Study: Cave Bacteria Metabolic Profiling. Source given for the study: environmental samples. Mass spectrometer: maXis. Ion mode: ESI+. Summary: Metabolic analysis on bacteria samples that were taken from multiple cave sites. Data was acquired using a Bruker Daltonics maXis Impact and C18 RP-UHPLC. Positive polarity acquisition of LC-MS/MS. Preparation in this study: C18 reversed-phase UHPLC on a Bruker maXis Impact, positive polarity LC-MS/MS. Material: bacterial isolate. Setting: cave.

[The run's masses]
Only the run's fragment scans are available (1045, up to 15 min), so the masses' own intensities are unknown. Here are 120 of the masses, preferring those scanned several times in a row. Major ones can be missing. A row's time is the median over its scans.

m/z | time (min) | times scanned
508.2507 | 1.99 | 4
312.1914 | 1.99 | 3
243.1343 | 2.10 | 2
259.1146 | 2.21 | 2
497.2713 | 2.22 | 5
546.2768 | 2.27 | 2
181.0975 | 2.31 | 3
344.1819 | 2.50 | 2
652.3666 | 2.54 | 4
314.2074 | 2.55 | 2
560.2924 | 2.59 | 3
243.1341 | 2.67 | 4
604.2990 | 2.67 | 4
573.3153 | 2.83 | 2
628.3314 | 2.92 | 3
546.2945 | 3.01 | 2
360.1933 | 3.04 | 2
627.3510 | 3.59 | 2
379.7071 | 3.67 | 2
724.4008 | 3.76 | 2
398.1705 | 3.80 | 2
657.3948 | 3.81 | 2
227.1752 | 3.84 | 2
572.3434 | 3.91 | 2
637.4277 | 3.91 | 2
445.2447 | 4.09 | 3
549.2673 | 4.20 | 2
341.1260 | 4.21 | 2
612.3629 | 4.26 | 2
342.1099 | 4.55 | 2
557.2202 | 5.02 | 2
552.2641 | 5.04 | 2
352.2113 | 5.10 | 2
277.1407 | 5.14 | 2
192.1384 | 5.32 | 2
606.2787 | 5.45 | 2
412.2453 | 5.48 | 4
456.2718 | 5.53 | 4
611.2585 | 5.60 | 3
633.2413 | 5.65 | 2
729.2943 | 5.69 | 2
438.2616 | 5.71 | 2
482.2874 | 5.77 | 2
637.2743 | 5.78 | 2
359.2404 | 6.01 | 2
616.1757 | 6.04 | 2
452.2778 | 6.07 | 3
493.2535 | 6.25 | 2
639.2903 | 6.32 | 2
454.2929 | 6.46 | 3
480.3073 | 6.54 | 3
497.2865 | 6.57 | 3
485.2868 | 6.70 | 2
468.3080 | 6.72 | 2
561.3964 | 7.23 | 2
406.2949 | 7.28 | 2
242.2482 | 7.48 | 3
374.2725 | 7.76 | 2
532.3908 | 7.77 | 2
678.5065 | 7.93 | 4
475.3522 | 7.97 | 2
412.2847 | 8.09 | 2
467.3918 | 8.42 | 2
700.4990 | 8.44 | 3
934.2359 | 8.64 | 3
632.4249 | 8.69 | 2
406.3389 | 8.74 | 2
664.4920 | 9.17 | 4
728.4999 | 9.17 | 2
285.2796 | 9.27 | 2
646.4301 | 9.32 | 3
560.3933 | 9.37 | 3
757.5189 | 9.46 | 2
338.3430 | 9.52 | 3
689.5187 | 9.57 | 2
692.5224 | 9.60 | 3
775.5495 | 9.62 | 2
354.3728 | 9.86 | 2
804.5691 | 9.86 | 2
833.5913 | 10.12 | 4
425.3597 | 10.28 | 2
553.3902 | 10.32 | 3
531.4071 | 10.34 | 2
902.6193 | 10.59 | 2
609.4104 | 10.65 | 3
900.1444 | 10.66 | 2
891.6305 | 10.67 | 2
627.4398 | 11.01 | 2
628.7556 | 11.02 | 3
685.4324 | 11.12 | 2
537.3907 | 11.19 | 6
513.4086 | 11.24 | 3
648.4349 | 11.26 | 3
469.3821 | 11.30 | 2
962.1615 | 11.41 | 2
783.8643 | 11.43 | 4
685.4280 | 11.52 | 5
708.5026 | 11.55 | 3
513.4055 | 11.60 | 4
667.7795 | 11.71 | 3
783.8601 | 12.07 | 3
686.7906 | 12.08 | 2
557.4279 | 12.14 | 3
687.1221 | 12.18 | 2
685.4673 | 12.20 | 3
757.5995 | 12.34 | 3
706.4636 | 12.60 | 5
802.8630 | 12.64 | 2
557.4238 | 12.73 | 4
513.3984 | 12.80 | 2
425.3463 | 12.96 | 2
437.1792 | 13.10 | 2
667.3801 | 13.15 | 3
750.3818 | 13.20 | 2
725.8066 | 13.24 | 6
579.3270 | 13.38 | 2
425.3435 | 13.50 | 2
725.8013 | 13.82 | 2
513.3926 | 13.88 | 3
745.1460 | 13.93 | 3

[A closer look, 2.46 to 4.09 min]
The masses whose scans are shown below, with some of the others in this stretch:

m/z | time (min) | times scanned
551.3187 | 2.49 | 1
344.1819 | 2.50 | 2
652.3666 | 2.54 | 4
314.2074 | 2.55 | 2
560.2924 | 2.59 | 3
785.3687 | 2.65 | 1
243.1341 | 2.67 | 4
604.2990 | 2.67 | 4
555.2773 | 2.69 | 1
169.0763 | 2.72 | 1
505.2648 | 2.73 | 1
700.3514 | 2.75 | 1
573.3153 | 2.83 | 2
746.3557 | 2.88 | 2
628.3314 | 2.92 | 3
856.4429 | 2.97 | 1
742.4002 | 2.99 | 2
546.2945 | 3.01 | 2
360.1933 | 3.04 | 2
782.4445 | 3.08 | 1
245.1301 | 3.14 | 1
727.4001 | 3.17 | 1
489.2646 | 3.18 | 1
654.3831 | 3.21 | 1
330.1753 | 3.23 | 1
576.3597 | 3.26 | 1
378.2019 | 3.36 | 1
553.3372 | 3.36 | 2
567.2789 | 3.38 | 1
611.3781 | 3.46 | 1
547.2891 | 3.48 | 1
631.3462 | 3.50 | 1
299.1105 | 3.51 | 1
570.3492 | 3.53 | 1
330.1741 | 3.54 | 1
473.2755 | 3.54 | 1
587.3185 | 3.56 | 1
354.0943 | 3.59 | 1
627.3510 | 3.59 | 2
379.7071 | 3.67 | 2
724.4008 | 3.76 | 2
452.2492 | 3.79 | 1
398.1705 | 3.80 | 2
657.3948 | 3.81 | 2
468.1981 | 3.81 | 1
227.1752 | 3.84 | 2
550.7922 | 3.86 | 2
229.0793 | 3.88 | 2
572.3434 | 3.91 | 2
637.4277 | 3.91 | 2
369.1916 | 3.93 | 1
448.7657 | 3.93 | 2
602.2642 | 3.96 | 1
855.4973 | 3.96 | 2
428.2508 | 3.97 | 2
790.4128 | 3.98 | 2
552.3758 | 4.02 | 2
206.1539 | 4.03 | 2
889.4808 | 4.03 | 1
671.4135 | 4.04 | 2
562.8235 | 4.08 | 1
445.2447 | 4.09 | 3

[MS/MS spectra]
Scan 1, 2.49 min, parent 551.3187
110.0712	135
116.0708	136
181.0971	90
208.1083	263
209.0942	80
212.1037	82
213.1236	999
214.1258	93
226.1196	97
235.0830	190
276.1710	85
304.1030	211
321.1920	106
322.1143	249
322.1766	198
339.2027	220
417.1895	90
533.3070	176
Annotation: Ion C26H43N6O7+, likely [M+H]+ of C26H42N6O7; structure open. Estimated probability 0.92. Class: Polypeptides.
Peaks: m/z 110.0712 C5H8N3+ | m/z 116.0708 C5H10NO2+ | m/z 181.0971 C9H13N2O2+ | m/z 208.1083 C10H14N3O2+ | m/z 212.1037 C9H14N3O3+ | m/z 213.1236 C10H17N2O3+ | m/z 226.1196 C10H16N3O3+ | m/z 276.1710 C15H22N3O2+ | m/z 304.1030 C13H14N5O4+ | m/z 322.1143 C13H16N5O5+ | m/z 322.1766 C16H24N3O4+ | m/z 533.3070 C26H41N6O6+ loss of H2O

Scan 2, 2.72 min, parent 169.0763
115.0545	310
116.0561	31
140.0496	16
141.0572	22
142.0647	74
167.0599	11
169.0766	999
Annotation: Composition C11H9N2+; not identified further. Estimated probability 1.00. Class: Indoles and derivatives. Possibly formed in the source.
Peaks: m/z 115.0545 C9H7+ loss of C2H2N2 | m/z 140.0496 C10H6N+ loss of CH3N | m/z 142.0647 C10H8N+ loss of HCN | m/z 169.0766 C11H9N2+ precursor

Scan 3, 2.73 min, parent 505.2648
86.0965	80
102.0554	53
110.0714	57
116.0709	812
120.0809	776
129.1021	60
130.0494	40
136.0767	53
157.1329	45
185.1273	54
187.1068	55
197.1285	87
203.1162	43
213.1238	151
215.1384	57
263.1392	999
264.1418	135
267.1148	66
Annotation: Ion C25H37N4O7+, likely [M+H]+ of C25H36N4O7; structure open. Estimated probability 0.90.
Peaks: m/z 86.0965 C5H12N+ | m/z 102.0554 C4H8NO2+ | m/z 110.0714 C5H8N3+ | m/z 116.0709 C5H10NO2+ | m/z 120.0809 C8H10N+ | m/z 129.1021 C6H13N2O+ | m/z 130.0494 C5H8NO3+ | m/z 136.0767 C8H10NO+ | m/z 157.1329 C8H17N2O+ | m/z 185.1273 C9H17N2O2+ | m/z 187.1068 C8H15N2O3+ | m/z 197.1285 C10H17N2O2+ | m/z 213.1238 C10H17N2O3+ | m/z 215.1384 C10H19N2O3+ | m/z 263.1392 C14H19N2O3+

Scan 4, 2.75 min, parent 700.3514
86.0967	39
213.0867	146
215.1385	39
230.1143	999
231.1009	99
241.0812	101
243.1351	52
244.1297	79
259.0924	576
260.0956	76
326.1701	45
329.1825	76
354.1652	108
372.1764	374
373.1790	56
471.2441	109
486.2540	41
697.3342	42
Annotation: Ion C30H50N7O12+, likely [M+H]+ of C30H49N7O12; structure open. Estimated probability 0.97.
Structure candidates for C30H49N7O12 [M+H]+, most likely first: CCC(C)C(NC(=O)C(CCC(=O)O)NC(=O)C(N)CCC(=O)O)C(=O)NC(C(=O)N1CCCC1C(=O)NC(CC(N)=O)C(=O)O)C(C)C, p=0.49 | not listed, p=0.51

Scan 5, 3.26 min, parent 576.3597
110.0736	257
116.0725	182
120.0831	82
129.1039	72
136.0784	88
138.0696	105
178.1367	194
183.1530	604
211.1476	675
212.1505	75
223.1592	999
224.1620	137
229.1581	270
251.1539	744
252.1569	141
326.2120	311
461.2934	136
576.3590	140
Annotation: Fragments with one fitting formula: 129.1039 C6H13N2O+, 116.0725 C5H10NO2+. Formula: undetermined. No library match.

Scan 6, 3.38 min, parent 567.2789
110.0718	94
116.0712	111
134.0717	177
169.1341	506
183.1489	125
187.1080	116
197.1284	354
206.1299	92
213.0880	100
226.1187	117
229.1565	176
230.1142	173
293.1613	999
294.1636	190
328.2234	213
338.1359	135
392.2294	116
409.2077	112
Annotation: Fragments with one fitting formula: 116.0712 C5H10NO2+. Formula: undetermined. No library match.

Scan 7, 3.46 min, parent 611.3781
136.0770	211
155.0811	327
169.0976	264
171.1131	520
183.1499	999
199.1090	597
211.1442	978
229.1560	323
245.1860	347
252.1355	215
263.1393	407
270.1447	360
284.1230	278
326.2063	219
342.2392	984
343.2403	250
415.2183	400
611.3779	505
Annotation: Ion C29H51N6O8+, likely [M+H]+ of C29H50N6O8; structure open. Estimated probability 0.95.
Peaks: m/z 136.0770 C8H10NO+ | m/z 155.0811 C7H11N2O2+ | m/z 169.0976 C8H13N2O2+ | m/z 171.1131 C8H15N2O2+ | m/z 183.1499 C10H19N2O+ | m/z 199.1090 C9H15N2O3+ | m/z 211.1442 C11H19N2O2+ | m/z 245.1860 C12H25N2O3+ | m/z 263.1393 C14H19N2O3+ | m/z 270.1447 C12H20N3O4+ | m/z 415.2183 C18H31N4O7+ | m/z 611.3779 C29H51N6O8+ precursor

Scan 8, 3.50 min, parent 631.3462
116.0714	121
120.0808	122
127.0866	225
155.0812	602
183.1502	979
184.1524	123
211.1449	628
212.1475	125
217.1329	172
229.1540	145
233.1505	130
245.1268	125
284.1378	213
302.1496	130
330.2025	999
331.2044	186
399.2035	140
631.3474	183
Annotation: Ion C31H47N6O8+, likely [M+H]+ of C31H46N6O8; structure open. Estimated probability 0.94.
Peaks: m/z 116.0714 C5H10NO2+ | m/z 120.0808 C8H10N+ | m/z 127.0866 C6H11N2O+ | m/z 155.0812 C7H11N2O2+ | m/z 183.1502 C10H19N2O+ | m/z 211.1449 C11H19N2O2+ | m/z 217.1329 C13H17N2O+ | m/z 229.1540 C11H21N2O3+ | m/z 302.1496 C16H20N3O3+ | m/z 631.3474 C31H47N6O8+ precursor

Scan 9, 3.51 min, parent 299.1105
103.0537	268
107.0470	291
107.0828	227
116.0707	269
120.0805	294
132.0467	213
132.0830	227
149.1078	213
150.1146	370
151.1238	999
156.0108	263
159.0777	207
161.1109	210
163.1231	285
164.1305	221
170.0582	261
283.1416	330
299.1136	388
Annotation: Fragments with one fitting formula: 151.1238 C9H15N2+, 116.0707 C5H10NO2+. Formula: undetermined. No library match.

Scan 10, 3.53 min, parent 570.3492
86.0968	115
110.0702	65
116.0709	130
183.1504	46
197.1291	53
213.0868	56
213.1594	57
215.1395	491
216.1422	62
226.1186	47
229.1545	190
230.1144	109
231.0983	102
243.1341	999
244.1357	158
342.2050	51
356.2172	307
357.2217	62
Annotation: Ion C27H48N5O8+, likely [M+H]+ of C27H47N5O8; structure open. Estimated probability 0.98.
Peaks: m/z 86.0968 C5H12N+ | m/z 110.0702 C5H8N3+ | m/z 116.0709 C5H10NO2+ | m/z 183.1504 C10H19N2O+ | m/z 197.1291 C10H17N2O2+ | m/z 213.0868 C9H13N2O4+ | m/z 213.1594 C11H21N2O2+ | m/z 215.1395 C10H19N2O3+ | m/z 226.1186 C10H16N3O3+ | m/z 229.1545 C11H21N2O3+ | m/z 230.1144 C9H16N3O4+ | m/z 231.0983 C9H15N2O5+ | m/z 243.1341 C11H19N2O4+ | m/z 342.2050 C16H28N3O5+

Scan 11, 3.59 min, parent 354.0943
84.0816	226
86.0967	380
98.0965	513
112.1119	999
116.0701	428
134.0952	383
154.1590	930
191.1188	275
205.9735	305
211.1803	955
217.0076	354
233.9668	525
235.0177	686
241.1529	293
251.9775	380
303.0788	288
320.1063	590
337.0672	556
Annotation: Neutral losses: NH3 to 337.0672, H2S to 320.1063. Fragments with one fitting formula: 116.0701 C5H10NO2+, 112.1119 C7H14N+, 98.0965 C6H12N+, 86.0967 C5H12N+, 84.0816 C5H10N+. Formula: undetermined. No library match.

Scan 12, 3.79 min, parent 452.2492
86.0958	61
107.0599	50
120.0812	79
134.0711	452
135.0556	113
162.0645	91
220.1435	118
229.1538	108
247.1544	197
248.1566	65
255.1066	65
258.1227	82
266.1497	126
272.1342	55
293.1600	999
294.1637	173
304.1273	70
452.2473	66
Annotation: Tentative composition C20H38NO10+. The call may need more than this one scan. Estimated probability 0.58.
Peaks: m/z 247.1544 C12H23O5+ | m/z 255.1066 C9H19O8+ | m/z 272.1342 C9H22NO8+ | m/z 293.1600 C13H25O7+ | m/z 304.1273 C9H22NO10+ | m/z 452.2473 C20H38NO10+ precursor

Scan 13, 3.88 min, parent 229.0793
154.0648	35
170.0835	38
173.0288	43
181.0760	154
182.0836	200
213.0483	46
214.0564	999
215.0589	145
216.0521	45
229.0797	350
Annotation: Ion C13H13N2S+, likely [M+H]+ of C13H12N2S; structure open. Estimated probability 0.99.
Peaks: m/z 181.0760 C12H9N2+ loss of CH4S | m/z 213.0483 C12H9N2S+ loss of CH4 | m/z 229.0797 C13H13N2S+ precursor
Structure candidates for C13H12N2S [M+H]+, most likely first: 1-methyl-4-methylthio-beta-carboline, CSc1cnc(C)c2[nH]c3ccccc3c12, p=0.41 | CSc1ccc2c(c1)[nH]c1c(C)nccc12 (in silico), p=0.03 | CSc1cc2c([nH]c3ccccc32)c(C)n1 (in silico), p=0.03 | not listed, p=0.53

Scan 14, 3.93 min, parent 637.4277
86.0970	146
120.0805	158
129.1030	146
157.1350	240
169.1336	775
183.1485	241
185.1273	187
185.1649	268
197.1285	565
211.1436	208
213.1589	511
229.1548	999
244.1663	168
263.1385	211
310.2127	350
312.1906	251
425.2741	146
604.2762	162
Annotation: Ion C32H57N6O7+, likely [M+H]+ of C32H56N6O7; structure open. Estimated probability 0.81.
Peaks: m/z 86.0970 C5H12N+ | m/z 120.0805 C8H10N+ | m/z 129.1030 C6H13N2O+ | m/z 157.1350 C8H17N2O+ | m/z 169.1336 C9H17N2O+ | m/z 183.1485 C10H19N2O+ | m/z 185.1273 C9H17N2O2+ | m/z 185.1649 C10H21N2O+ | m/z 197.1285 C10H17N2O2+ | m/z 211.1436 C11H19N2O2+ | m/z 213.1589 C11H21N2O2+ | m/z 229.1548 C11H21N2O3+ | m/z 244.1663 C11H22N3O3+ | m/z 263.1385 C14H19N2O3+ | m/z 310.2127 C16H28N3O3+

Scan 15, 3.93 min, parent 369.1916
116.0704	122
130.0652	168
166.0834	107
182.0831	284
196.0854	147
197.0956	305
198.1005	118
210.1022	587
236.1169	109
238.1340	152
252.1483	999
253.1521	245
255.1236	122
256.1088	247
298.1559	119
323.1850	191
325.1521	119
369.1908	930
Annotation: Ion C20H25N4O3+, likely [M+H]+ of C20H24N4O3; structure open. Estimated probability 0.81.
Peaks: m/z 116.0704 C5H10NO2+ | m/z 130.0652 C9H8N+ | m/z 196.0854 C12H10N3+ | m/z 197.0956 C14H13O+ | m/z 210.1022 C13H12N3+ | m/z 236.1169 C15H14N3+ | m/z 238.1340 C15H16N3+ | m/z 252.1483 C16H18N3+ | m/z 255.1236 C14H15N4O+ | m/z 256.1088 C14H14N3O2+ | m/z 298.1559 C17H20N3O2+ loss of C3H5NO | m/z 323.1850 C19H23N4O+ loss of CH2O2 | m/z 325.1521 C19H21N2O3+ loss of CH4N2 | m/z 369.1908 C20H25N4O3+ precursor

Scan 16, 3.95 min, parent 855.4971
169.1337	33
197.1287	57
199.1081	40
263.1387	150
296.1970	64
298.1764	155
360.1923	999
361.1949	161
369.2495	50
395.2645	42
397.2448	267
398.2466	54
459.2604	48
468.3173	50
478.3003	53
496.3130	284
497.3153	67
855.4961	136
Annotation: [M+H]+ of C43H66N8O10; a weak lead is CC(C)C(NC(=O)C(NC(=O)C1CCCN1C(=O)C(N)C(C)O)C(C)C)C(=O)NC(C(=O)N1CCCC1C(=O)N1CCCC1C(=O)NC(Cc1ccccc1)C(=O)O)C(C)C or something close to it. Estimated probability 0.62.
Peaks: m/z 197.1287 C10H17N2O2+ | m/z 199.1081 C9H15N2O3+ | m/z 296.1970 C15H26N3O3+ | m/z 855.4961 C43H67N8O10+ precursor

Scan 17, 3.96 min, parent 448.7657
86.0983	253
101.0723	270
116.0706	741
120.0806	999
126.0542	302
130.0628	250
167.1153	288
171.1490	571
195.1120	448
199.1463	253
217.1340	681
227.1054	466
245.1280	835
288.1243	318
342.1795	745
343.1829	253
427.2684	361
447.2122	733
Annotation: Fragments with one fitting formula: 116.0706 C5H10NO2+, 101.0723 C4H9N2O+, 86.0983 C5H12N+. Formula: undetermined. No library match.

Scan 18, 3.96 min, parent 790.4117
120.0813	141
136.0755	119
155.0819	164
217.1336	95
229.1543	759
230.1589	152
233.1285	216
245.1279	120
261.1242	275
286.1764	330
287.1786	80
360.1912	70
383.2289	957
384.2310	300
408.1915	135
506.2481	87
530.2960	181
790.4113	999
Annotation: Likely CCC(C)C(NC(=O)C1CCCN1C(=O)CNC(=O)C1CCCN1C(=O)C(Cc1ccccc1)NC(=O)C1CCCN1C(=O)C(N)Cc1ccc(O)cc1)C(=O)O or a close isomer (C41H55N7O9, [M+H]+). Estimated probability 0.71.
Peaks: m/z 120.0813 C8H10N+ | m/z 136.0755 C8H10NO+ | m/z 155.0819 C7H11N2O2+ | m/z 217.1336 C13H17N2O+ | m/z 229.1543 C11H21N2O3+ | m/z 233.1285 C13H17N2O2+ | m/z 245.1279 C14H17N2O2+ | m/z 261.1242 C14H17N2O3+ | m/z 790.4113 C41H56N7O9+ precursor

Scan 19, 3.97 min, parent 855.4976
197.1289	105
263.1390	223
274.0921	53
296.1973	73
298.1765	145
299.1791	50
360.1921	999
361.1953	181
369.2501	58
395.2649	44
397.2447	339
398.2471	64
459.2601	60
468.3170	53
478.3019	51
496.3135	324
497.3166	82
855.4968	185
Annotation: [M+H]+ of C43H66N8O10; a weak lead is CC(C)C(NC(=O)C(NC(=O)C1CCCN1C(=O)C(N)C(C)O)C(C)C)C(=O)NC(C(=O)N1CCCC1C(=O)N1CCCC1C(=O)NC(Cc1ccccc1)C(=O)O)C(C)C or something close to it. Estimated probability 0.61.
Peaks: m/z 197.1289 C10H17N2O2+ | m/z 296.1973 C15H26N3O3+ | m/z 855.4968 C43H67N8O10+ precursor

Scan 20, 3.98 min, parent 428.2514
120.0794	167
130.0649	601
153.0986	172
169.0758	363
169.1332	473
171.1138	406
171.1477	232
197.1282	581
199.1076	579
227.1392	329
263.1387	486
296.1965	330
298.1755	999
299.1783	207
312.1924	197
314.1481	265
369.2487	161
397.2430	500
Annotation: Formula: undetermined. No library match.

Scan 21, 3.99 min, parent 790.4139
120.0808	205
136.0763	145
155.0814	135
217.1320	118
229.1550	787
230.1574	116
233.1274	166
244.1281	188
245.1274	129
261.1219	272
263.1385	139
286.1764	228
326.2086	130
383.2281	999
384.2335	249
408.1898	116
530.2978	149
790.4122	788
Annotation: [M+H]+ of C41H55N7O9; a weak lead is CCC(C)C(NC(=O)C1CCCN1C(=O)CNC(=O)C1CCCN1C(=O)C(Cc1ccccc1)NC(=O)C1CCCN1C(=O)C(N)Cc1ccc(O)cc1)C(=O)O or something close to it. Estimated probability 0.52.
Peaks: m/z 120.0808 C8H10N+ | m/z 136.0763 C8H10NO+ | m/z 155.0814 C7H11N2O2+ | m/z 229.1550 C11H21N2O3+ | m/z 233.1274 C13H17N2O2+ | m/z 263.1385 C14H19N2O3+ | m/z 790.4122 C41H56N7O9+ precursor
Structure candidates for C41H55N7O9 [M+H]+, most likely first: CCC(C)C(NC(=O)C1CCCN1C(=O)CNC(=O)C1CCCN1C(=O)C(Cc1ccccc1)NC(=O)C1CCCN1C(=O)C(N)Cc1ccc(O)cc1)C(=O)O, p=0.40 | CC(C)CC(NC(=O)C1CCCN1C(=O)CNC(=O)C1CCCN1C(=O)C(Cc1ccccc1)NC(=O)C1CCCN1C(=O)C(N)Cc1ccc(O)cc1)C(=O)O (in silico), p=0.04 | not listed, p=0.56

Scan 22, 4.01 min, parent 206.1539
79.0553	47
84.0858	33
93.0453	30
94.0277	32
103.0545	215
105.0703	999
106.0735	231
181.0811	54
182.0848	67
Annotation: Composition C13H20NO+; not identified further. This scan alone may not settle the call. Estimated probability 0.98.
Peaks: m/z 79.0553 C6H7+ | m/z 103.0545 C8H7+ | m/z 105.0703 C8H9+

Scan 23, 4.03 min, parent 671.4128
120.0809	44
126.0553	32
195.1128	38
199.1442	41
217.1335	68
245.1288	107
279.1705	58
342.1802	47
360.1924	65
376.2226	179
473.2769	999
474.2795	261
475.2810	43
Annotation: [M+H]+ of C35H54N6O7; a weak lead is CC(C)CC(NC(=O)C(Cc1ccccc1)NC(=O)C1CCCN1C(=O)C1CCCN1C(=O)C(NC(=O)C(N)C(C)C)C(C)C)C(=O)O or something close to it. Estimated probability 0.58. Class: Polypeptides.
Peaks: m/z 120.0809 C8H10N+ | m/z 199.1442 C10H19N2O2+ | m/z 217.1335 C13H17N2O+ | m/z 245.1288 C14H17N2O2+ | m/z 279.1705 C15H23N2O3+

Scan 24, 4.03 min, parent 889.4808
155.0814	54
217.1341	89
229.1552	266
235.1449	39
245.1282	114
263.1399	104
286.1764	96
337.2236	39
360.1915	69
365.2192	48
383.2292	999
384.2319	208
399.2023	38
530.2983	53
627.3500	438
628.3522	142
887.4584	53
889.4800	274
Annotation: [M+H]+ of C46H64N8O10; a weak lead is CCC(C)C(NC(=O)C1CCCN1C(=O)CNC(=O)C1CCCN1C(=O)C(Cc1ccccc1)NC(=O)C1CCCN1C(=O)C(Cc1ccc(O)cc1)NC(=O)C(N)C(C)C)C(=O)O or something close to it. Estimated probability 0.51.
Peaks: m/z 155.0814 C7H11N2O2+ | m/z 217.1341 C13H17N2O+ | m/z 229.1552 C11H21N2O3+ | m/z 263.1399 C14H19N2O3+ | m/z 889.4800 C46H65N8O10+ precursor
Structure candidates for C46H64N8O10 [M+H]+, most likely first: CCC(C)C(NC(=O)C1CCCN1C(=O)CNC(=O)C1CCCN1C(=O)C(Cc1ccccc1)NC(=O)C1CCCN1C(=O)C(Cc1ccc(O)cc1)NC(=O)C(N)C(C)C)C(=O)O, p=0.38 | not listed, p=0.62

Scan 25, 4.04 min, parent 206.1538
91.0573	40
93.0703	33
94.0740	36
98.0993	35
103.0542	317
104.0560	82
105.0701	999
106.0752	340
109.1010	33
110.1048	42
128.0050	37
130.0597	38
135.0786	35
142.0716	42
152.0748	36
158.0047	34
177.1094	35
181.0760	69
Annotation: Composition C13H20NO+; not identified further. This scan alone may not settle the call. Estimated probability 0.98.
Peaks: m/z 103.0542 C8H7+ | m/z 105.0701 C8H9+

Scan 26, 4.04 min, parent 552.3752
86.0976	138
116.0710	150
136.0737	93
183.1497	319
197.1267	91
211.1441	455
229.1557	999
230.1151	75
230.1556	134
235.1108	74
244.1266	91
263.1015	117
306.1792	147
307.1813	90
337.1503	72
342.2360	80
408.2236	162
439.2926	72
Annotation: Tentative composition C28H50N5O6+. Estimated probability 0.65.
Peaks: m/z 86.0976 C5H12N+ | m/z 116.0710 C5H10NO2+ | m/z 183.1497 C10H19N2O+ | m/z 211.1441 C11H19N2O2+ | m/z 229.1557 C11H21N2O3+ | m/z 230.1556 C15H20NO+ | m/z 235.1108 C17H15O+ | m/z 337.1503 C15H21N4O5+ | m/z 408.2236 C19H30N5O5+
Structure candidates for C28H49N5O6 [M+H]+, most likely first: CCC(C)C(N)C(=O)N1CCCC1C(=O)NC(C(=O)N1CCCC1C(=O)NC(C(=O)O)C(C)CC)C(C)CC (in silico), p=0.20 | not listed, p=0.80

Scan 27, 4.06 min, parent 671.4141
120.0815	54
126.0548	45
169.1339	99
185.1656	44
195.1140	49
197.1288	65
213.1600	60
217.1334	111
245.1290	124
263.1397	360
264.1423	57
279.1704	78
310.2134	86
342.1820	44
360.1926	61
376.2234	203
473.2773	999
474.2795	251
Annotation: [M+H]+ of C35H54N6O7; a weak lead is CC(C)CC(NC(=O)C(Cc1ccccc1)NC(=O)C1CCCN1C(=O)C1CCCN1C(=O)C(NC(=O)C(N)C(C)C)C(C)C)C(=O)O or something close to it. Estimated probability 0.57.
Peaks: m/z 120.0815 C8H10N+ | m/z 126.0548 C6H8NO2+ | m/z 169.1339 C9H17N2O+ | m/z 185.1656 C10H21N2O+ | m/z 195.1140 C10H15N2O2+ | m/z 197.1288 C10H17N2O2+ | m/z 213.1600 C11H21N2O2+ | m/z 217.1334 C13H17N2O+ | m/z 245.1290 C14H17N2O2+ | m/z 263.1397 C14H19N2O3+ | m/z 279.1704 C15H23N2O3+

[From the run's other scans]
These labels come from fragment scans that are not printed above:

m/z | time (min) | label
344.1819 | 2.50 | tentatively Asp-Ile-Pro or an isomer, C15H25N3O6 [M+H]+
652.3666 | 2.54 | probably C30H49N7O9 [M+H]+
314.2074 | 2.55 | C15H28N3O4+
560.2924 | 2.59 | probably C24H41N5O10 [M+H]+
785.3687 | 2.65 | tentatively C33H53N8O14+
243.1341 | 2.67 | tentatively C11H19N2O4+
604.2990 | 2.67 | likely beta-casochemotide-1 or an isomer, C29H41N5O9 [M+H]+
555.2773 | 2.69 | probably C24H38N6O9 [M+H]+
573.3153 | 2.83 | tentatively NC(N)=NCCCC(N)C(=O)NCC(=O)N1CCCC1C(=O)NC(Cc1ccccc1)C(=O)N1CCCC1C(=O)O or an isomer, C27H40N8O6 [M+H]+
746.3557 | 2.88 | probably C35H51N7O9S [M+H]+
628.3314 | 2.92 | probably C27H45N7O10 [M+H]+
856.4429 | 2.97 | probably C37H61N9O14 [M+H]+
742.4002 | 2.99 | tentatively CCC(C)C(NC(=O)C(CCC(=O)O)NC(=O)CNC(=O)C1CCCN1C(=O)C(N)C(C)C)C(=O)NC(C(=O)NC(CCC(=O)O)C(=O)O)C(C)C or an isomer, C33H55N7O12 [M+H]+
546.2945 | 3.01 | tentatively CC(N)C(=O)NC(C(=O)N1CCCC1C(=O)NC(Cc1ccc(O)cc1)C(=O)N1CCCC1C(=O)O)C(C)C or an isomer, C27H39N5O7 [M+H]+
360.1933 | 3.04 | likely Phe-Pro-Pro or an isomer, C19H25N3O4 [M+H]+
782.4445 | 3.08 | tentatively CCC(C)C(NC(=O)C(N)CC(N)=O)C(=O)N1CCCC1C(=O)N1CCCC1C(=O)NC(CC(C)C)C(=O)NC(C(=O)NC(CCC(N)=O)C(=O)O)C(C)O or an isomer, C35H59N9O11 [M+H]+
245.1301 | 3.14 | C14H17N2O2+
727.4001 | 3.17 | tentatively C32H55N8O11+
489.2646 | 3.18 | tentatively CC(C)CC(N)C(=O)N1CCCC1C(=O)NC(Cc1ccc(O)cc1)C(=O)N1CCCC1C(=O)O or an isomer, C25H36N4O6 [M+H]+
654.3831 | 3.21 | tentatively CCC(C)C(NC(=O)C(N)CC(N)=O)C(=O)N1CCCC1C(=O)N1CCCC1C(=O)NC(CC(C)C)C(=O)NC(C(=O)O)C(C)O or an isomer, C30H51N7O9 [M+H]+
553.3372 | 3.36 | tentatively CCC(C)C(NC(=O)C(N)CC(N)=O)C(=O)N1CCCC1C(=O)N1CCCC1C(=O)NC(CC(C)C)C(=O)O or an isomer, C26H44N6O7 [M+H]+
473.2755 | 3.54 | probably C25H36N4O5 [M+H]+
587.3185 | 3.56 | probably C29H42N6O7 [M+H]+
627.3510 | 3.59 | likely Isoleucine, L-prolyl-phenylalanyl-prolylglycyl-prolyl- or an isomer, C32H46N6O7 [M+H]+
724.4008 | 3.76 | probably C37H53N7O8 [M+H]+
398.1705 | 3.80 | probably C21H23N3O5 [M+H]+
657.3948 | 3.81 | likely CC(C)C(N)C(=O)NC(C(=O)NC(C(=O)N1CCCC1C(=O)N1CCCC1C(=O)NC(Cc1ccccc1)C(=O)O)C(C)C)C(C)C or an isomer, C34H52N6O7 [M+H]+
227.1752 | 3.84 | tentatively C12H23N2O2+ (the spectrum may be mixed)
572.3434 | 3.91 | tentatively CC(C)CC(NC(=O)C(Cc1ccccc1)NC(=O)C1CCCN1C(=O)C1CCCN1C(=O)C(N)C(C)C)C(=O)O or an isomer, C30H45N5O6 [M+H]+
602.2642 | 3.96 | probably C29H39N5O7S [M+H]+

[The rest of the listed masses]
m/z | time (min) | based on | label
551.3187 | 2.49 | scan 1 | probably C26H42N6O7 [M+H]+
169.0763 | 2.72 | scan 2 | C11H9N2+
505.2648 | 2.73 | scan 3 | probably C25H36N4O7 [M+H]+
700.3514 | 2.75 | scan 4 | probably C30H49N7O12 [M+H]+
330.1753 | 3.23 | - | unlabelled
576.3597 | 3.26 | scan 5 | unlabelled
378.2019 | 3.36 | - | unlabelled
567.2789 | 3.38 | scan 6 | unlabelled
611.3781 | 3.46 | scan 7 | probably C29H50N6O8 [M+H]+
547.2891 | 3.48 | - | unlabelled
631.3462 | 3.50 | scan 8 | probably C31H46N6O8 [M+H]+
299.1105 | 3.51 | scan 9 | unlabelled
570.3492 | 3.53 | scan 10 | probably C27H47N5O8 [M+H]+
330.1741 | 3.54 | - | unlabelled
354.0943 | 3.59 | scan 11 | unlabelled
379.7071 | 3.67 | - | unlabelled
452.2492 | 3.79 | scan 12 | tentatively C20H38NO10+
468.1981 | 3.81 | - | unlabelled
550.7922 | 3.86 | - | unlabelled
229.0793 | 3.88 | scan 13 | probably C13H12N2S [M+H]+
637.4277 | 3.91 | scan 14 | probably C32H56N6O7 [M+H]+
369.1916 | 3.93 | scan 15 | probably C20H24N4O3 [M+H]+
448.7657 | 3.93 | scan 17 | unlabelled
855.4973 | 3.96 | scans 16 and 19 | tentatively CC(C)C(NC(=O)C(NC(=O)C1CCCN1C(=O)C(N)C(C)O)C(C)C)C(=O)NC(C(=O)N1CCCC1C(=O)N1CCCC1C(=O)NC(Cc1ccccc1)C(=O)O)C(C)C or an isomer, C43H66N8O10 [M+H]+
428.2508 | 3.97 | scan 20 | unlabelled
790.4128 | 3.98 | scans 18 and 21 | likely CCC(C)C(NC(=O)C1CCCN1C(=O)CNC(=O)C1CCCN1C(=O)C(Cc1ccccc1)NC(=O)C1CCCN1C(=O)C(N)Cc1ccc(O)cc1)C(=O)O or an isomer, C41H55N7O9 [M+H]+
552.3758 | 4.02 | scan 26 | tentatively C28H50N5O6+
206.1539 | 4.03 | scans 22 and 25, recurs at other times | probably C13H20NO+ (perhaps background, or a peak's tail)
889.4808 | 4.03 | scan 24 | tentatively CCC(C)C(NC(=O)C1CCCN1C(=O)CNC(=O)C1CCCN1C(=O)C(Cc1ccccc1)NC(=O)C1CCCN1C(=O)C(Cc1ccc(O)cc1)NC(=O)C(N)C(C)C)C(=O)O or an isomer, C46H64N8O10 [M+H]+
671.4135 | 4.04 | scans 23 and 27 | tentatively CC(C)CC(NC(=O)C(Cc1ccccc1)NC(=O)C1CCCN1C(=O)C1CCCN1C(=O)C(NC(=O)C(N)C(C)C)C(C)C)C(=O)O or an isomer, C35H54N6O7 [M+H]+
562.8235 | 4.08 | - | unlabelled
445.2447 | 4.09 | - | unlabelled